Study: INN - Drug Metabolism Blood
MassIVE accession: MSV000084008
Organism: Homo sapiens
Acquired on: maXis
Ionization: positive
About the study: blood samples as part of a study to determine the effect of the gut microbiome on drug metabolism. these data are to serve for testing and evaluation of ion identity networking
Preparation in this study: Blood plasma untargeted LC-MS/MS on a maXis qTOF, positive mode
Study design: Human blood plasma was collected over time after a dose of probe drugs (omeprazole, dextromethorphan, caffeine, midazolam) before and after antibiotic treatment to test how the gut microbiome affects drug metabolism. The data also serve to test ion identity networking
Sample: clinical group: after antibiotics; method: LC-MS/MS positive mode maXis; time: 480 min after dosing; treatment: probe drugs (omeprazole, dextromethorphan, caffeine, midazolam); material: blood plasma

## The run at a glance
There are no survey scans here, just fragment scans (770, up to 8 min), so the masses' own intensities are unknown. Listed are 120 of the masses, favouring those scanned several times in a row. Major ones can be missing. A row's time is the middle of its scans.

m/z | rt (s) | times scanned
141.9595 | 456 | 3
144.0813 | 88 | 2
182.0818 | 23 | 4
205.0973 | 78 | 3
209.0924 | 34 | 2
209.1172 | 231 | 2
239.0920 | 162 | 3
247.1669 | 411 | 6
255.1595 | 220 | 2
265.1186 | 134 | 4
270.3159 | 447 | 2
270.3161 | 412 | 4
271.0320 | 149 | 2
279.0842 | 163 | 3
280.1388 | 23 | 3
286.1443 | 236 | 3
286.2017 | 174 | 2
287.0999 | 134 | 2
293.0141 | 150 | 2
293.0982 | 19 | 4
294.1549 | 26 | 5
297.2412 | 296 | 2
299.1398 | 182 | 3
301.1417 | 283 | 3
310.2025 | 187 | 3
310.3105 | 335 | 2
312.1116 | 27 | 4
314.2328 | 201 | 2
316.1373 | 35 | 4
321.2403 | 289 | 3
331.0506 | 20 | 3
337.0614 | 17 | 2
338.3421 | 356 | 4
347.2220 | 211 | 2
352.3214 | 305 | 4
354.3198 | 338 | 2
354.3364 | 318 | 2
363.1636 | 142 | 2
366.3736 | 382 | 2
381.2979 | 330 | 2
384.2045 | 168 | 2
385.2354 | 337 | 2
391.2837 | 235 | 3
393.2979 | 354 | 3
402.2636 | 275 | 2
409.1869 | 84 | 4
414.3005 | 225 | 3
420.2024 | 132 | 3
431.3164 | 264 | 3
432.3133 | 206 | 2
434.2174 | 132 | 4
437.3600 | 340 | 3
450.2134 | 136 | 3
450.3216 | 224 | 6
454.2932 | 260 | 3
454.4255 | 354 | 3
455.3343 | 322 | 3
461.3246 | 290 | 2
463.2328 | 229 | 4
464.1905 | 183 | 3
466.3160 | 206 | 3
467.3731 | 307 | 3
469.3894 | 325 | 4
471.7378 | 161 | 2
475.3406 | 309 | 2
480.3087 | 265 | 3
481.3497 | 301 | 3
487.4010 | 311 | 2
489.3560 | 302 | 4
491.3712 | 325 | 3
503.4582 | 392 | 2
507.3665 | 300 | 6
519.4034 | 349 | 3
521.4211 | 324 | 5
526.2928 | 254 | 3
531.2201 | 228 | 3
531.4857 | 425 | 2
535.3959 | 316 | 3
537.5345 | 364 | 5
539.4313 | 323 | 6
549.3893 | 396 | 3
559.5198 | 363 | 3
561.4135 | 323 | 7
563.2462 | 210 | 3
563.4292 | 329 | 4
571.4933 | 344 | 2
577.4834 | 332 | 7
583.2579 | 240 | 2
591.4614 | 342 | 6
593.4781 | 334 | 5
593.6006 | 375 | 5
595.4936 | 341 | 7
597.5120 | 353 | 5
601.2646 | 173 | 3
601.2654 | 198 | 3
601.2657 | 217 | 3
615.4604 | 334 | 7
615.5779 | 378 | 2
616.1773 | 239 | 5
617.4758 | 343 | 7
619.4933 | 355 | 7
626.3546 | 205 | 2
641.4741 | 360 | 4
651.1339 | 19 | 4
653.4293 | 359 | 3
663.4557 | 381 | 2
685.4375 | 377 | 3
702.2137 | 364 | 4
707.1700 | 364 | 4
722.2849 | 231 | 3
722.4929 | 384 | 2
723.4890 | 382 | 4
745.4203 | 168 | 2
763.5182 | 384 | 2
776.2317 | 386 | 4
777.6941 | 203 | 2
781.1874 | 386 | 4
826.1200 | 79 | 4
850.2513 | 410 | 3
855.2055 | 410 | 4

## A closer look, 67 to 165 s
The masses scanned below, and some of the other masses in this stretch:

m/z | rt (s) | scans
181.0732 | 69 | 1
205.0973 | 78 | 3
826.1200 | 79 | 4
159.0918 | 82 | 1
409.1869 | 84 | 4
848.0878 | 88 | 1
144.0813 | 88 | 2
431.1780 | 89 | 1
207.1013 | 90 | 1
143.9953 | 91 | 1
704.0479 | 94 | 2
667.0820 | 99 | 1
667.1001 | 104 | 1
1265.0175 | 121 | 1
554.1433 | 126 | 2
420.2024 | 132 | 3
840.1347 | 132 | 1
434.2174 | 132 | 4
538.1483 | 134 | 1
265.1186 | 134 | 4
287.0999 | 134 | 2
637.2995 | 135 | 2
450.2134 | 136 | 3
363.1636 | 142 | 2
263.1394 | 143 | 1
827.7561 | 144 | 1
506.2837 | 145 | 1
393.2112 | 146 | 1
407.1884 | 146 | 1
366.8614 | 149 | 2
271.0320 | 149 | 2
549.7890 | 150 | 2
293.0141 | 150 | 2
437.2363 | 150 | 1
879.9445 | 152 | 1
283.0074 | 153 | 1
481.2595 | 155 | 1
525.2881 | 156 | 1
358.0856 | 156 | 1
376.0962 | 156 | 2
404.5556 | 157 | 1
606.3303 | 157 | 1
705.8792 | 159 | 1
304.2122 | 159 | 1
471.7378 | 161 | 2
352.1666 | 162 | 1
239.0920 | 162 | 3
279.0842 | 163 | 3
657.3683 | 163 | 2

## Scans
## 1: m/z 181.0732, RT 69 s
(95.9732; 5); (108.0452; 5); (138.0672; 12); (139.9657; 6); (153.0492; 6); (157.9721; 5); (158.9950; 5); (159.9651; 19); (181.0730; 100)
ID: Composition C7H9N4O2+; not identified further. A better scan would help confirm this.

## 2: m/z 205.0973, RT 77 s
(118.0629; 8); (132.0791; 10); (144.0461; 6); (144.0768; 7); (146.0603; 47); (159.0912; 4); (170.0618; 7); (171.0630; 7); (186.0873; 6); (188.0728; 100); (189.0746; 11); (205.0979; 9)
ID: Neutral formula C11H12N2O2 ([M+H]+); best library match Tryptophan, SMILES NC(Cc1c[nH]c2ccccc12)C(=O)O. Alternative with the same formula: O=C(O)CNCc1c[nH]c2ccccc12.
Annotated peaks:
  205.0979 C11H13N2O2+ precursor
  188.0728 C11H10NO2+
  170.0618 C11H8NO+
  159.0912 C10H11N2+
  146.0603 C9H8NO+

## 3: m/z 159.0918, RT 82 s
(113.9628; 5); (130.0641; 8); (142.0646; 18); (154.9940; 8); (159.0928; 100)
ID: Likely formula C10H10N2 ([M+H]+, ion C10H11N2+). Confidence 0.90.
Annotated peaks:
  159.0928 C10H11N2+ precursor
  142.0646 C10H8N+
  130.0641 C9H8N+
Ranked candidates for C10H10N2 [M+H]+:
  3H-3-benzazepin-5-amine, NC1=CNC=Cc2ccccc21, p=0.27
  1-(1H-indol-6-yl)ethenamine, C=C(N)c1ccc2cc[nH]c2c1, p=0.07
  4H-naphthalene-1,3-diimine, N=C1CC(=N)c2ccccc2C1, p=0.06
  not listed, p=0.60

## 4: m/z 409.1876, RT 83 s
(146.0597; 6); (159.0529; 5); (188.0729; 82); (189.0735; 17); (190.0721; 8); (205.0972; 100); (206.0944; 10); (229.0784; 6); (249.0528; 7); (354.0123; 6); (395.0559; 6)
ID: Composition C22H25N4O4+; not identified further. Confidence 0.99. Class: Indoles and derivatives.
Annotated peaks:
  249.0528 C16H9O3+
  229.0784 C16H9N2+
  205.0972 C11H13N2O2+
  188.0729 C11H10NO2+
  146.0597 C9H8NO+

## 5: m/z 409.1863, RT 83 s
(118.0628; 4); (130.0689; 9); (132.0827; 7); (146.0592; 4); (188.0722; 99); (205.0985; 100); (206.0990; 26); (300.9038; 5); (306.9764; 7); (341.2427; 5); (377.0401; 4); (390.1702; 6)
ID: Composition C22H25N4O4+; not identified further. Confidence 0.99. Class: Indoles and derivatives.
Annotated peaks:
  205.0985 C11H13N2O2+
  188.0722 C11H10NO2+
  132.0827 C9H10N+

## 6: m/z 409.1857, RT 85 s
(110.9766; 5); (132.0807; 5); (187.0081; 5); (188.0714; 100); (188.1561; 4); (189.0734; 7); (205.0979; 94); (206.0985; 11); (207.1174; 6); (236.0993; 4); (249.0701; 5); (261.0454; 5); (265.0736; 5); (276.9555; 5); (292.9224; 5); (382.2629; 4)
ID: Composition C22H25N4O4+; not identified further. Confidence 0.99.
Annotated peaks:
  207.1174 C16H15+
  205.0979 C11H13N2O2+
  188.0714 C11H10NO2+
  132.0807 C9H10N+

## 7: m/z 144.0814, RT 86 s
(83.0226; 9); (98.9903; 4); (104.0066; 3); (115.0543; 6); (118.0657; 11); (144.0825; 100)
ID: Composition C10H10N+; not identified further. Confidence 0.93.
Annotated peaks:
  144.0825 C10H10N+ precursor
  118.0657 C8H8N+
  115.0543 C9H7+

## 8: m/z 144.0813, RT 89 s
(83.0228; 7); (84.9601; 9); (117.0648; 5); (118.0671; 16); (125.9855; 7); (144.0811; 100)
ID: Composition C10H10N+; not identified further. A better scan would help confirm this.

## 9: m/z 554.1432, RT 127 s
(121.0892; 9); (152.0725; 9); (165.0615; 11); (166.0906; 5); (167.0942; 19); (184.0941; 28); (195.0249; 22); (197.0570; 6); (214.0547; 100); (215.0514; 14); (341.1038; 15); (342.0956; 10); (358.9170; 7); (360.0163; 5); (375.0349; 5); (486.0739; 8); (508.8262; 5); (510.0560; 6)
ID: Tentative formulas, best first: C23H28N3O11S+, score 0.09. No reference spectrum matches.

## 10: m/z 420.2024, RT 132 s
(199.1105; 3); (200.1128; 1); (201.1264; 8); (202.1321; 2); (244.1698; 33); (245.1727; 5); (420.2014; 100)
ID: [M+H]+ of C22H29NO7; a weak lead is O=C(O)C1OC(Oc2ccc3c(c2)C24CCCCC2C(C3)NCC4)C(O)C(O)C1O or something close to it. Confidence 0.66. Class: Morphinans.
Annotated peaks:
  420.2014 C22H30NO7+ precursor
  244.1698 C16H22NO+
  201.1264 C14H17O+
  199.1105 C14H15O+

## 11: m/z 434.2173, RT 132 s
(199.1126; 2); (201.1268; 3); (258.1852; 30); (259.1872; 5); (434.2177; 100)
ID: [M+H]+ of C23H31NO7; a weak lead is dextrorphan O-glucuronide, CN1CCC23CCCCC2C1Cc1ccc(OC2OC(C(=O)O)C(O)C(O)C2O)cc13 or something close to it. Confidence 0.68.
Annotated peaks:
  434.2177 C23H32NO7+ precursor
  258.1852 C17H24NO+
  201.1268 C14H17O+
  199.1126 C14H15O+

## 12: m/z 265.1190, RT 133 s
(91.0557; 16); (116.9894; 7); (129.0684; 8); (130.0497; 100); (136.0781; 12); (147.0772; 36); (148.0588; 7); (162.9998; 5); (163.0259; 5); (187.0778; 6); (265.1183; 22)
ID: C13H16N2O4, [M+H]+: Phenylacetylglutamine or an isomer (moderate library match). NC(=O)CCC(NC(=O)Cc1ccccc1)C(=O)O. (Organic acids and derivatives > Carboxylic acids and derivatives).
Annotated peaks:
  265.1183 C13H17N2O4+ precursor
  147.0772 C5H11N2O3+
  130.0497 C5H8NO3+
  129.0684 C10H9+
  91.0557 C7H7+

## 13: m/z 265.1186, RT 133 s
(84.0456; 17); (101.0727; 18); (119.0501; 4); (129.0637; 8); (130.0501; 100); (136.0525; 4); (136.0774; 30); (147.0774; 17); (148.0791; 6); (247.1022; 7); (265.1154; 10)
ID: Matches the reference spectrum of Phenylacetylglutamine. Formula C13H16N2O4, ion [M+H]+, structure C(=O)(O)C(CCC(N)=O)NC(=O)Cc1ccccc1.
Annotated peaks:
  147.0774 C5H11N2O3+ from *NC(CCC(N)=O)C(=O)O
  136.0774 C8H10NO+ from *NC(=O)Cc1ccccc1
  130.0501 C5H8NO3+ from *C(CCC(N)=O)C(=O)O
  101.0727 C4H9N2O+
  84.0456 C4H6NO+

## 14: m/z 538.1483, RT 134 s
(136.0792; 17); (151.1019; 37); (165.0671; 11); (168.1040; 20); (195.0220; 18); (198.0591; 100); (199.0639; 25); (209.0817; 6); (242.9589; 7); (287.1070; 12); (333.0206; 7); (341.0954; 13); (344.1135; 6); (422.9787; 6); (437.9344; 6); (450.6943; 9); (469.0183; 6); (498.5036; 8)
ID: Tentative composition C23H28N3O10S+. Confidence 0.58.
Annotated peaks:
  333.0206 C14H9N2O6S+
  209.0817 C11H13O4+
  168.1040 C9H14NO2+
  165.0671 C8H9N2O2+
  136.0792 C5H14NOS+

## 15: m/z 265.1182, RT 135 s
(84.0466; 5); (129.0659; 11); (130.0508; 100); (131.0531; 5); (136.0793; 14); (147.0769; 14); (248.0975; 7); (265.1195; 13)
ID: Phenylacetylglutamine, C13H16N2O4, [M+H]+, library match (level 2). SMILES NC(=O)CCC(NC(=O)Cc1ccccc1)C(=O)O.
Annotated peaks:
  265.1195 C13H17N2O4+ precursor
  147.0769 C5H11N2O3+ from *NC(CCC(N)=O)C(=O)O
  130.0508 C5H8NO3+ from *C(CCC(N)=O)C(=O)O
  129.0659 C5H9N2O2+

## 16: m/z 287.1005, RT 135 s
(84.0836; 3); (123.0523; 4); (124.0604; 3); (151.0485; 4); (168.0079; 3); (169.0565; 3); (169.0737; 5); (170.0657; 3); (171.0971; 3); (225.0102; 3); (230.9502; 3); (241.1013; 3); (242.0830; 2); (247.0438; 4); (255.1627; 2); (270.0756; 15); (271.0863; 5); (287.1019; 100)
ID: Comes out with scan 13, and together they fit one molecule, C13H16N2O4, as [M+H]+ there and [M+Na]+ here. [M+Na]+ of C13H16N2O4; a weak lead is Phenylacetylglutamine, NC(=O)CCC(NC(=O)Cc1ccccc1)C(=O)O or something close to it. Confidence 0.57.
Annotated peaks:
  287.1019 C13H16N2NaO4+ precursor
  270.0756 C13H13NNaO4+
  169.0737 C9H10N2Na+
  151.0485 C5H8N2NaO2+
  124.0604 C3H10NO4+
  123.0523 C4H8N2NaO+
Ranked candidates for C13H16N2O4 [M+Na]+:
  Phenylacetylglutamine, NC(=O)CCC(NC(=O)Cc1ccccc1)C(=O)O, p=0.33
  not listed, p=0.67

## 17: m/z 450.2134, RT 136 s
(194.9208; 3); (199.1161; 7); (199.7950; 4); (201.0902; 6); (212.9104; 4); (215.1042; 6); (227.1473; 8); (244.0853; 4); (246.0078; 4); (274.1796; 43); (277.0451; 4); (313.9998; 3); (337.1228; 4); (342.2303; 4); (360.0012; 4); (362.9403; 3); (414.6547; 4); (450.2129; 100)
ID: Tentative composition C23H32NO8+. A better scan would help confirm this. Confidence 0.71.
Annotated peaks:
  450.2129 C23H32NO8+ precursor
  274.1796 C17H24NO2+
  201.0902 C13H13O2+
Ranked candidates for C23H31NO8 [M+H]+:
  CN1CCC23CCCCC2C1C(O)c1ccc(OC2OC(C(=O)O)C(O)C(O)C2O)cc13, p=0.08
  COc1cc(C=C2CCCCC2N2CCC2)ccc1OC1OC(C(=O)O)C(O)C(O)C1O, p=0.03
  not listed, p=0.89

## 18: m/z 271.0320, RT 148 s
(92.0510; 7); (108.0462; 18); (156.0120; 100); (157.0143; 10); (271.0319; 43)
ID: Level 2: sulfamethizole | C9H10N4O2S2 | [M+H]+ | Cc1nnc(NS(=O)(=O)c2ccc(N)cc2)s1. Class: Benzenoids / Benzene and substituted derivatives.
Annotated peaks:
  271.0319 C9H11N4O2S2+ precursor
  156.0120 C6H6NO2S+ from *S(=O)(=O)c1ccc(N)cc1
  92.0510 C6H6N+ from *c1ccc(N)cc1

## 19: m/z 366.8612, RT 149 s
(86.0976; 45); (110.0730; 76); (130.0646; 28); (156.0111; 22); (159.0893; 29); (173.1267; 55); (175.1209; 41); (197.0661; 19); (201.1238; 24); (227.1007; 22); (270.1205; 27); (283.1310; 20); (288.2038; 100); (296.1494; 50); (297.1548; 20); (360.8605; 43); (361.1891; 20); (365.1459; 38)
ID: Fragments with one fitting formula: 86.0976 C5H12N+. Often a marker: 86.0976 (leucine or isoleucine immonium); isomers are possible. No formula scored well. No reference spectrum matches.

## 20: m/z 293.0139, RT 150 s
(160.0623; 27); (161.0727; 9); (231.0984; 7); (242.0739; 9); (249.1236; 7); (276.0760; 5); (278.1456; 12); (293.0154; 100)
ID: Appears at about the same time as scan 18, and together they fit one molecule, C9H10N4O2S2, as [M+H]+ there and [M+Na]+ here. The ion is then C9H10N4NaO2S2+.

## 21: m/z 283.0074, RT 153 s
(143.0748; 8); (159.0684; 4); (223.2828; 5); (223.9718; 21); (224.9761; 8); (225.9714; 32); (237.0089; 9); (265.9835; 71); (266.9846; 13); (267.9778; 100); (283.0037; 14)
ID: Likely formula C11H11BrN2O2 ([M+H]+, ion C11H12BrN2O2+).

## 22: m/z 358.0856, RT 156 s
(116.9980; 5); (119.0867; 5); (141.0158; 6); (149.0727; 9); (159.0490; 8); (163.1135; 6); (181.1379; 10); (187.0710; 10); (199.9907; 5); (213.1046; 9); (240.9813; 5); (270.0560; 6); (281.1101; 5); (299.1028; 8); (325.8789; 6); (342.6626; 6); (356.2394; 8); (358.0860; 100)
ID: Tentative composition C17H16N3O4S+. A better scan would help confirm this. Confidence 0.72.
Annotated peaks:
  358.0860 C17H16N3O4S+ precursor
  299.1028 C16H15N2O4+
  213.1046 C13H13N2O+
  187.0710 C7H11N2O4+
  159.0490 C7H11O2S+
  149.0727 C8H9N2O+
  119.0867 C9H11+

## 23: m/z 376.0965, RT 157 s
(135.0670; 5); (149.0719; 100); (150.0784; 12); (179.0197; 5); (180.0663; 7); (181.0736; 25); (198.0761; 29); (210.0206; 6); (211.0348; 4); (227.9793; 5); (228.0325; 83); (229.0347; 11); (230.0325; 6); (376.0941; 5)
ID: C17H17N3O5S, [M+H]+: COc1ccc2[nH]c(S(=O)Cc3ncc(C(=O)O)c(OC)c3C)nc2c1 or an isomer (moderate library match).
Annotated peaks:
  376.0941 C17H18N3O5S+ precursor
  228.0325 C9H10NO4S+
  198.0761 C9H12NO4+
  180.0663 C9H10NO3+
  149.0719 C8H9N2O+

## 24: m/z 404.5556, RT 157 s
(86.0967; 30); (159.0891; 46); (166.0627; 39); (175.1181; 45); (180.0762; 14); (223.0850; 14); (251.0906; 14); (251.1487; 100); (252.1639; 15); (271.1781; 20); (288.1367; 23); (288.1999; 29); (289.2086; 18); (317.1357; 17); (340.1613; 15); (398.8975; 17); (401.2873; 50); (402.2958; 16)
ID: Fragments with one fitting formula: 86.0967 C5H12N+. Often a marker: 86.0967 (leucine or isoleucine immonium); isomers are possible. No formula scored well. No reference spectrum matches.

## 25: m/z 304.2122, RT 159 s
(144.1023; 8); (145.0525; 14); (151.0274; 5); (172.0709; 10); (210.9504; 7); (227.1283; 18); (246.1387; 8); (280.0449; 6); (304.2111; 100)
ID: Composition C15H30NO5+; not identified further. A better scan would help confirm this.

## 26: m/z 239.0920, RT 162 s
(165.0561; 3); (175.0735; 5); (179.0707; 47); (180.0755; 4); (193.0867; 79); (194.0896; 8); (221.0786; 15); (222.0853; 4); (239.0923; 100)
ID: Likely formula C12H14O5 ([M+H]+, ion C12H15O5+). Confidence 0.96.
Annotated peaks:
  239.0923 C12H15O5+ precursor
  193.0867 C11H13O3+
  179.0707 C10H11O3+
  165.0561 C9H9O3+
Ranked candidates for C12H14O5 [M+H]+:
  3-carboxy-4-methyl-5-propylene-2-furanpropanoic acid, CC=Cc1oc(CCC(=O)O)c(C(=O)O)c1C, p=0.35
  3,4-dimethyl-5-carboxyethyl-2-furanacrylic acid, Cc1c(C=CC(=O)O)oc(CCC(=O)O)c1C, p=0.14
  CC1=CC(=O)C(CC(=O)O)(CC(=O)O)C(C)=C1, p=0.04
  CC1=CC=C(C)C(CC(=O)O)(CC(=O)O)C1=O, p=0.03
  not listed, p=0.44

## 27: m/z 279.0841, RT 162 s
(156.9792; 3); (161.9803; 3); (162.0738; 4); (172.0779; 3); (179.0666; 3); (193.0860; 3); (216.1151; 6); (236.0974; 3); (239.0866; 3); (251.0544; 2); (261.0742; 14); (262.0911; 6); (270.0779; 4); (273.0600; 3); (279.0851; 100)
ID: Tentative composition C12H16NaO6+. A better scan would help confirm this.

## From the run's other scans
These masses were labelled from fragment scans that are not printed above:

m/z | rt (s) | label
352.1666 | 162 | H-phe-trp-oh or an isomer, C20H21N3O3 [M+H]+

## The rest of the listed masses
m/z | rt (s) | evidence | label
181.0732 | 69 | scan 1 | probably C7H9N4O2+
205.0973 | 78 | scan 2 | putatively Tryptophan or an isomer, C11H12N2O2 [M+H]+
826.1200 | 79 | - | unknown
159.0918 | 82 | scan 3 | probably C10H10N2 [M+H]+
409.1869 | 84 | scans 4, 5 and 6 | C22H25N4O4+
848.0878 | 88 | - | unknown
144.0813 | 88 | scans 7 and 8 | C10H10N+
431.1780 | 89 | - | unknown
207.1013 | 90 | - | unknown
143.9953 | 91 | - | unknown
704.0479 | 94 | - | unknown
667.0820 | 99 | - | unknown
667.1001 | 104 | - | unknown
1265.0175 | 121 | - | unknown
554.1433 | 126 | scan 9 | unknown
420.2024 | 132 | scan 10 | tentatively O=C(O)C1OC(Oc2ccc3c(c2)C24CCCCC2C(C3)NCC4)C(O)C(O)C1O or an isomer, C22H29NO7 [M+H]+
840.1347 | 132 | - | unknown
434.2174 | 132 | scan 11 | tentatively dextrorphan O-glucuronide or an isomer, C23H31NO7 [M+H]+
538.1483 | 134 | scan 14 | tentatively C23H28N3O10S+
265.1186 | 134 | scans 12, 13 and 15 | putatively Phenylacetylglutamine, C13H16N2O4 [M+H]+
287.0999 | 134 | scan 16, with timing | probably [M+Na]+ of the molecule that gives 265.1186 (putatively Phenylacetylglutamine)
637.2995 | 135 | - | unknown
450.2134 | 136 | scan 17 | tentatively C23H32NO8+
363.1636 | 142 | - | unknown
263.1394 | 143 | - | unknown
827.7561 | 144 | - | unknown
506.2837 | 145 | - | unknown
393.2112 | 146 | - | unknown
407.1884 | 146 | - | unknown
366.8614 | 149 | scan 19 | unknown
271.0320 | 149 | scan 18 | putatively sulfamethizole, C9H10N4O2S2 [M+H]+, often an added standard
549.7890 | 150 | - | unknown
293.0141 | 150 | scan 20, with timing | probably [M+Na]+ of the molecule that gives 271.0320 (putatively sulfamethizole), often an added standard
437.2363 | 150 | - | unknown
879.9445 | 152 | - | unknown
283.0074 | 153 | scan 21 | probably C11H11BrN2O2 [M+H]+
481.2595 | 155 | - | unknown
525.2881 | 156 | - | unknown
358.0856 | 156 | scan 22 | tentatively C17H16N3O4S+
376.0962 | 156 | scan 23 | tentatively COc1ccc2[nH]c(S(=O)Cc3ncc(C(=O)O)c(OC)c3C)nc2c1 or an isomer, C17H17N3O5S [M+H]+
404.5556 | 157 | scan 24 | unknown
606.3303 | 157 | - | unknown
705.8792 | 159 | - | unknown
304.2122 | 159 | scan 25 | probably C15H30NO5+
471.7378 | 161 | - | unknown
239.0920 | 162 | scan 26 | probably C12H14O5 [M+H]+
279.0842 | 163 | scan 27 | tentatively C12H16NaO6+
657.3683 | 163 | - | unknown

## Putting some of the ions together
- At 134 s, 2 masses probably come from one molecule, putatively Phenylacetylglutamine (C13H16N2O4): 265.1186 [M+H]+ and 287.0999 [M+Na]+.
- At 149 s, 2 masses probably come from one molecule, putatively sulfamethizole (C9H10N4O2S2), often an added standard: 271.0320 [M+H]+ and 293.0141 [M+Na]+.